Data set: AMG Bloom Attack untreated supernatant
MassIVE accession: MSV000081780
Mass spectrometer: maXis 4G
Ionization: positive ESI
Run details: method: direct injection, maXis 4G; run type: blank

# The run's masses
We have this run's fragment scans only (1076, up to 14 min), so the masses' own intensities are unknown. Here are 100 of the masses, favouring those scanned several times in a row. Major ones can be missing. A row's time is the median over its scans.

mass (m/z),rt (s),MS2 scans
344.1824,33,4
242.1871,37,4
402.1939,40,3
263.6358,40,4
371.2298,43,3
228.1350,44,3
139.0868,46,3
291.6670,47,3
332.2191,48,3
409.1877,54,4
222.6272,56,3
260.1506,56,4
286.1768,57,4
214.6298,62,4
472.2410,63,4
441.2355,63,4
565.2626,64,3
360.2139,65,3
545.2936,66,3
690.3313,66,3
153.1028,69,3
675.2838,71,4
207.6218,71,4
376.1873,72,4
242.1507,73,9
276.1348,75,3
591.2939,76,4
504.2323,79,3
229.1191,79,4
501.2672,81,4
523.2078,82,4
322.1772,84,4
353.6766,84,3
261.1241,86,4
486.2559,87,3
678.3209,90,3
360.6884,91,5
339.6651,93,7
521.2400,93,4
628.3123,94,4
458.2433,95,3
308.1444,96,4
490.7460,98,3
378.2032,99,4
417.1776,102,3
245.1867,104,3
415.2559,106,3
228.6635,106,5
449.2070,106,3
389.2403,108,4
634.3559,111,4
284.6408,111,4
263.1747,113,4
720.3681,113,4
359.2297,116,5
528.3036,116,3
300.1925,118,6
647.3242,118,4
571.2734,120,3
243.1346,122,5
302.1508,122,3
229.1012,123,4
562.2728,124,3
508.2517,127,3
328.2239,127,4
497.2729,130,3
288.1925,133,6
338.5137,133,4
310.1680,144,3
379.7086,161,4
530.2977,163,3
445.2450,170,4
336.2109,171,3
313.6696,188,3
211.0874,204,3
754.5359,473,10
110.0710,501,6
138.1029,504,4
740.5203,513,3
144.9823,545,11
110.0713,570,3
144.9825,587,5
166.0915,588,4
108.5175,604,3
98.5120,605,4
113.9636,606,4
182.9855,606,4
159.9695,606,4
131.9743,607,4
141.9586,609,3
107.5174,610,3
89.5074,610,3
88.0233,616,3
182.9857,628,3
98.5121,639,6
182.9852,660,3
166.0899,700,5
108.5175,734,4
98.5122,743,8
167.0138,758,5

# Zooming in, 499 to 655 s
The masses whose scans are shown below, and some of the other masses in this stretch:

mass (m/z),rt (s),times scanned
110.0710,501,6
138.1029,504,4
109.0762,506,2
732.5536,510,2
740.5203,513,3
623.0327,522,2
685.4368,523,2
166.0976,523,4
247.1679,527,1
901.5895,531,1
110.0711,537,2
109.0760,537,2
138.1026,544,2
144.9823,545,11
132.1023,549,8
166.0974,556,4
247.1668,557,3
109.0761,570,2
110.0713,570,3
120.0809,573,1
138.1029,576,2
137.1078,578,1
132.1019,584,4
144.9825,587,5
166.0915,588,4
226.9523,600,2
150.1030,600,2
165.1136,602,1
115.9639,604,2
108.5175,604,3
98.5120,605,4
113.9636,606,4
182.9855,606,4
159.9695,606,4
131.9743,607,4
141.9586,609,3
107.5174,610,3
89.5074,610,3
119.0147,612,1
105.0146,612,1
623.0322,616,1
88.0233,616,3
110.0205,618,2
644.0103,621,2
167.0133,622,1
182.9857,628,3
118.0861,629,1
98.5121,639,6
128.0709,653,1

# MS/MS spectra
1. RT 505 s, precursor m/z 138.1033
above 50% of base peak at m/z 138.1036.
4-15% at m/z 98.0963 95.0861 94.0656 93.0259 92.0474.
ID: C7H12N3+; most likely C7H11N3 as [M+H]+. No structure assigned. Estimated probability 0.93.
Structure candidates for C7H11N3 [M+H]+, most likely first: 4,6-dimethylpyridine-2,3-diamine, Cc1cc(C)c(N)c(N)n1: 0.24; 5,6-dimethylpyridine-2,3-diamine, Cc1cc(N)c(N)nc1C: 0.04; 5-methylbenzene-1,2,3-triamine, Cc1cc(N)c(N)c(N)c1: 0.03; something else: 0.69
Peaks: m/z 94.0656 C6H8N+ (loss of CH4N2); m/z 98.0963 C6H12N+ (loss of CN2); m/z 138.1036 precursor

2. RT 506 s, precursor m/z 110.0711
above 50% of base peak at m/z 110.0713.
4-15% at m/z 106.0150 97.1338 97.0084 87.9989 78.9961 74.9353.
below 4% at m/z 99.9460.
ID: Ion formula C5H8N3+; adduct and structure open. This scan alone may not settle the call.

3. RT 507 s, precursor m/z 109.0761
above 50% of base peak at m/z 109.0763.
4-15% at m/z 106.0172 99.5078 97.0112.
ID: Ion formula probably C6H9N2+. This scan alone may not settle the call.

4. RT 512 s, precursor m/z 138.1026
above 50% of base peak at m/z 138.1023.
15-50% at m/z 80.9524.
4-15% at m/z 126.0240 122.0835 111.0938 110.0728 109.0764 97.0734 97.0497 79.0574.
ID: Ion formula probably C7H12N3+.

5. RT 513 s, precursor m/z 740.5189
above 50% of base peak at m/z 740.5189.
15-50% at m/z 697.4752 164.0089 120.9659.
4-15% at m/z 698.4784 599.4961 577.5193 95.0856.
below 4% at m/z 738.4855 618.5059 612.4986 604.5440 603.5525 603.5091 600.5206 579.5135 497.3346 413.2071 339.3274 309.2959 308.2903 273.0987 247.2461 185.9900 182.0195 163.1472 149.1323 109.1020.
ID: Probably PE 34:1, C39H76NO8P, as [M+Na]+. Estimated probability 0.75.
Peaks: m/z 95.0856 C7H11+; m/z 109.1020 C8H13+; m/z 149.1323 C11H17+; m/z 163.1472 C12H19+; m/z 164.0089 C2H8NNaO4P+; m/z 182.0195 C2H10NNaO5P+; m/z 339.3274 C22H43O2+; m/z 413.2071 C19H35NaO6P+; m/z 603.5091 C35H72O5P+; m/z 604.5440 C35H75NO4P+; m/z 697.4752 C37H71NaO8P+ (loss of C2H5N); m/z 740.5189 precursor

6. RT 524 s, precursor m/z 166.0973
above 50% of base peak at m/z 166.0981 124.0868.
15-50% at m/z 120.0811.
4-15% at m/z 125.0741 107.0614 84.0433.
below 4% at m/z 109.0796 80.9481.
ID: C8H12N3O+; most likely C8H11N3O as [M+H]+. No structure assigned. This scan alone may not settle the call. Estimated probability 0.90.
Structure candidates for C8H11N3O [M+H]+, most likely first: N-(2,5-dimethylpyrimidin-4-yl)acetamide, CC(=O)Nc1nc(C)ncc1C (in silico): 0.07; N-(4,6-dimethylpyrimidin-2-yl)acetamide, CC(=O)Nc1nc(C)cc(C)n1: 0.03; something else: 0.90
Peaks: m/z 107.0614 C6H7N2+ (loss of C2H5NO); m/z 124.0868 C6H10N3+ (loss of C2H2O); m/z 166.0981 precursor

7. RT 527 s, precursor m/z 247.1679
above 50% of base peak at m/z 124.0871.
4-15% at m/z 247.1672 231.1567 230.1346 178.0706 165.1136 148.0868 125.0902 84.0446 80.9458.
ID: Ion formula probably C12H19N6+. This scan alone may not settle the call. Estimated probability 0.88.
Peaks: m/z 124.0871 C6H10N3+; m/z 148.0868 C8H10N3+ (loss of C4H9N3); m/z 165.1136 C8H13N4+ (loss of C4H6N2); m/z 247.1672 precursor

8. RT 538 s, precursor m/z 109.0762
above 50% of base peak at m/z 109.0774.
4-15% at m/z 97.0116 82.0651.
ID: C6H9N2+; most likely C6H8N2 as [M+H]+. No structure assigned. This scan alone may not settle the call. Estimated probability 0.90.
Structure candidates for C6H8N2 [M+H]+, most likely first: 2,5-dimethylpyrazine, Cc1cnc(C)cn1: 0.08; 2,3-diisocyanobutane, [C-]#[N+]C(C)C(C)[N+]#[C-]: 0.03; something else: 0.89
Peaks: m/z 82.0651 C5H8N+ (loss of HCN); m/z 109.0774 precursor

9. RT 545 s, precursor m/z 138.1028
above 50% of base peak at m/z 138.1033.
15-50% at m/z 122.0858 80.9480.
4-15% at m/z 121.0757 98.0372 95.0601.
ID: C7H12N3+; most likely C7H11N3 as [M+H]+. No structure assigned.

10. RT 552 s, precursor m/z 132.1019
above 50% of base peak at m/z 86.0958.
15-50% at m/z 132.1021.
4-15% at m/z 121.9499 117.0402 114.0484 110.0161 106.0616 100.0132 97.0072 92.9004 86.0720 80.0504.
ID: C6H14NO2+; most likely C6H13NO2 as [M+H]+. No structure assigned. This scan alone may not settle the call. Estimated probability 0.91.
Structure candidates for C6H13NO2 [M+H]+, most likely first: Isoleucine, CCC(C)C(N)C(=O)O: 0.16; Leucine, CC(C)CC(N)C(=O)O: 0.04; something else: 0.80
Peaks: m/z 80.0504 C5H6N+; m/z 86.0958 C5H12N+ (loss of CH2O2); m/z 132.1021 precursor

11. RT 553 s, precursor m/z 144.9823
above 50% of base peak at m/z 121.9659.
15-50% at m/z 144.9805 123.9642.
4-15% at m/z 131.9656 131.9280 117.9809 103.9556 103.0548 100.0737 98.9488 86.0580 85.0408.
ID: Reads as inorganic or metal-containing ion. Estimated probability 0.80.

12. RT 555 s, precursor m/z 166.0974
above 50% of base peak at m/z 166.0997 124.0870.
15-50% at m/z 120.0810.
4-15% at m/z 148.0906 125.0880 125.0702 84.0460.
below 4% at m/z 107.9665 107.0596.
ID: Formula candidates: C8H12N3O+, score 0.75. Top candidate: [M+H]+ of C8H11N3O. Under C8H12N3O+: fragments: 125.0702 C6H9N2O+, 124.0870 C6H10N3+, 107.0596 C6H7N2+. Precursor loses C2H2O to 124.0870.

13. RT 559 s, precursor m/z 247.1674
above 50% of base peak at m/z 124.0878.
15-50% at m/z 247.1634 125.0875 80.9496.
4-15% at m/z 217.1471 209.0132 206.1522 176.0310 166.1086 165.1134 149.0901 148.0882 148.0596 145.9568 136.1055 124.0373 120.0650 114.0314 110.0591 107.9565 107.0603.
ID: Ion formula C12H19N6+; adduct and structure open. This scan alone may not settle the call. Estimated probability 0.92.
Peaks: m/z 107.0603 C6H7N2+; m/z 124.0878 C6H10N3+; m/z 165.1134 C8H13N4+ (loss of C4H6N2); m/z 166.1086 C7H12N5+ (loss of C5H7N)

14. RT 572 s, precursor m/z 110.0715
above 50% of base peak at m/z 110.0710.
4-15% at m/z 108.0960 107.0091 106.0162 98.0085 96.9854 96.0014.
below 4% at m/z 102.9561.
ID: C5H8N3+; most likely C5H7N3 as [M+H]+. No structure assigned.

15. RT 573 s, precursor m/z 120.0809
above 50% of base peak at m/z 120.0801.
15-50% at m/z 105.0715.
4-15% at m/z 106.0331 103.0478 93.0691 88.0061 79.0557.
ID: Ion formula C8H10N+; adduct and structure open. This scan alone may not settle the call.

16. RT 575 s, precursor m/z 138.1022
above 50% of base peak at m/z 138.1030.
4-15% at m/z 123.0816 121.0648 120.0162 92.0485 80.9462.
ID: Ion formula probably C7H12N3+. This scan alone may not settle the call.

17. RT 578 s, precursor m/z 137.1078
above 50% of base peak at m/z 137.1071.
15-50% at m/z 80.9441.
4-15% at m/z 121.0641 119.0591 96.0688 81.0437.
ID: C8H13N2+; most likely C8H12N2 as [M+H]+. No structure assigned.

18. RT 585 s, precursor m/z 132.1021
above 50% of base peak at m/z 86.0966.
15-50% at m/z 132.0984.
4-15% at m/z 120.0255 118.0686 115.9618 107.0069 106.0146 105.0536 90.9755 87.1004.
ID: C6H14NO2+; most likely C6H13NO2 as [M+H]+. No structure assigned. Estimated probability 0.93. Likely class: Carboxylic acids and derivatives. This scan alone may not settle the call.
Structure candidates for C6H13NO2 [M+H]+, most likely first: Leucine, CC(C)CC(N)C(=O)O: 0.47; Isoleucine, CCC(C)C(N)C(=O)O: 0.06; something else: 0.47
Peaks: m/z 86.0966 C5H12N+ (loss of CH2O2)

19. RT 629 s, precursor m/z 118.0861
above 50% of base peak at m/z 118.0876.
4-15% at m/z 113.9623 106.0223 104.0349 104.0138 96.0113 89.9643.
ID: Ion formula probably C5H12NO2+.

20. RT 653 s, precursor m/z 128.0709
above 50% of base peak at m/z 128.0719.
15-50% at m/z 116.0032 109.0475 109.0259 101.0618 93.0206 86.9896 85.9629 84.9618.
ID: Ion formula C6H10NO2+; adduct and structure open. This scan alone may not settle the call.

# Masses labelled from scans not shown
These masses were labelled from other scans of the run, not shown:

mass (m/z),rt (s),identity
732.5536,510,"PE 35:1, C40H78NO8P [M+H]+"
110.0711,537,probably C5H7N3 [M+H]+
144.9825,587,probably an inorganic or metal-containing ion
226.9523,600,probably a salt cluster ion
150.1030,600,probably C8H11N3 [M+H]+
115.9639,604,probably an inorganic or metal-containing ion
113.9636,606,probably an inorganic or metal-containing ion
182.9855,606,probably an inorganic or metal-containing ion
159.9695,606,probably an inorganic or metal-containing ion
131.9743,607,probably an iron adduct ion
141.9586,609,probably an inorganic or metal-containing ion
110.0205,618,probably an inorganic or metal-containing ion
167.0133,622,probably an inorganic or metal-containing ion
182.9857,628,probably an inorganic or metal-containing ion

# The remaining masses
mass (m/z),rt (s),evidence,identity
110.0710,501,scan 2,probably C5H8N3+
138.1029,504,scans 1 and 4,probably C7H11N3 [M+H]+
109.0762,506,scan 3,tentatively C6H9N2+
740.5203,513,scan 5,"likely PE 34:1, C39H76NO8P [M+Na]+"
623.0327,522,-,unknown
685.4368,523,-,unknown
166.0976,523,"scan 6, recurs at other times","probably C8H11N3O [M+H]+ (perhaps background, or a peak's tail)"
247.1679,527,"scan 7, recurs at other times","tentatively C12H19N6+ (perhaps background, or a peak's tail)"
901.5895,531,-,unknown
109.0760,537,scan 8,probably C6H8N2 [M+H]+
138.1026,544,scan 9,probably C7H11N3 [M+H]+
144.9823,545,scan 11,probably an inorganic or metal-containing ion
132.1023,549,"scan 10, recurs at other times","probably C6H13NO2 [M+H]+ (perhaps background, or a peak's tail)"
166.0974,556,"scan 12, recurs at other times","unknown (perhaps background, or a peak's tail)"
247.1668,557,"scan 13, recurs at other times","probably C12H19N6+ (perhaps background, or a peak's tail)"
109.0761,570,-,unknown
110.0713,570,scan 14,probably C5H7N3 [M+H]+
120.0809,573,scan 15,probably C8H10N+
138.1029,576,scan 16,tentatively C7H12N3+
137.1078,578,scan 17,probably C8H12N2 [M+H]+
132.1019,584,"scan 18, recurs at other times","probably C6H13NO2 [M+H]+ (perhaps background, or a peak's tail)"
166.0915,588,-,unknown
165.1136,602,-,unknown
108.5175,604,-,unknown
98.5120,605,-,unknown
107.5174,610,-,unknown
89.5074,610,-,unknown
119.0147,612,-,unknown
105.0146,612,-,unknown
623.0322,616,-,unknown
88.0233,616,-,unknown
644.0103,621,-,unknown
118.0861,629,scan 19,tentatively C5H12NO2+
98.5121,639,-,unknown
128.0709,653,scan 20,probably C6H10NO2+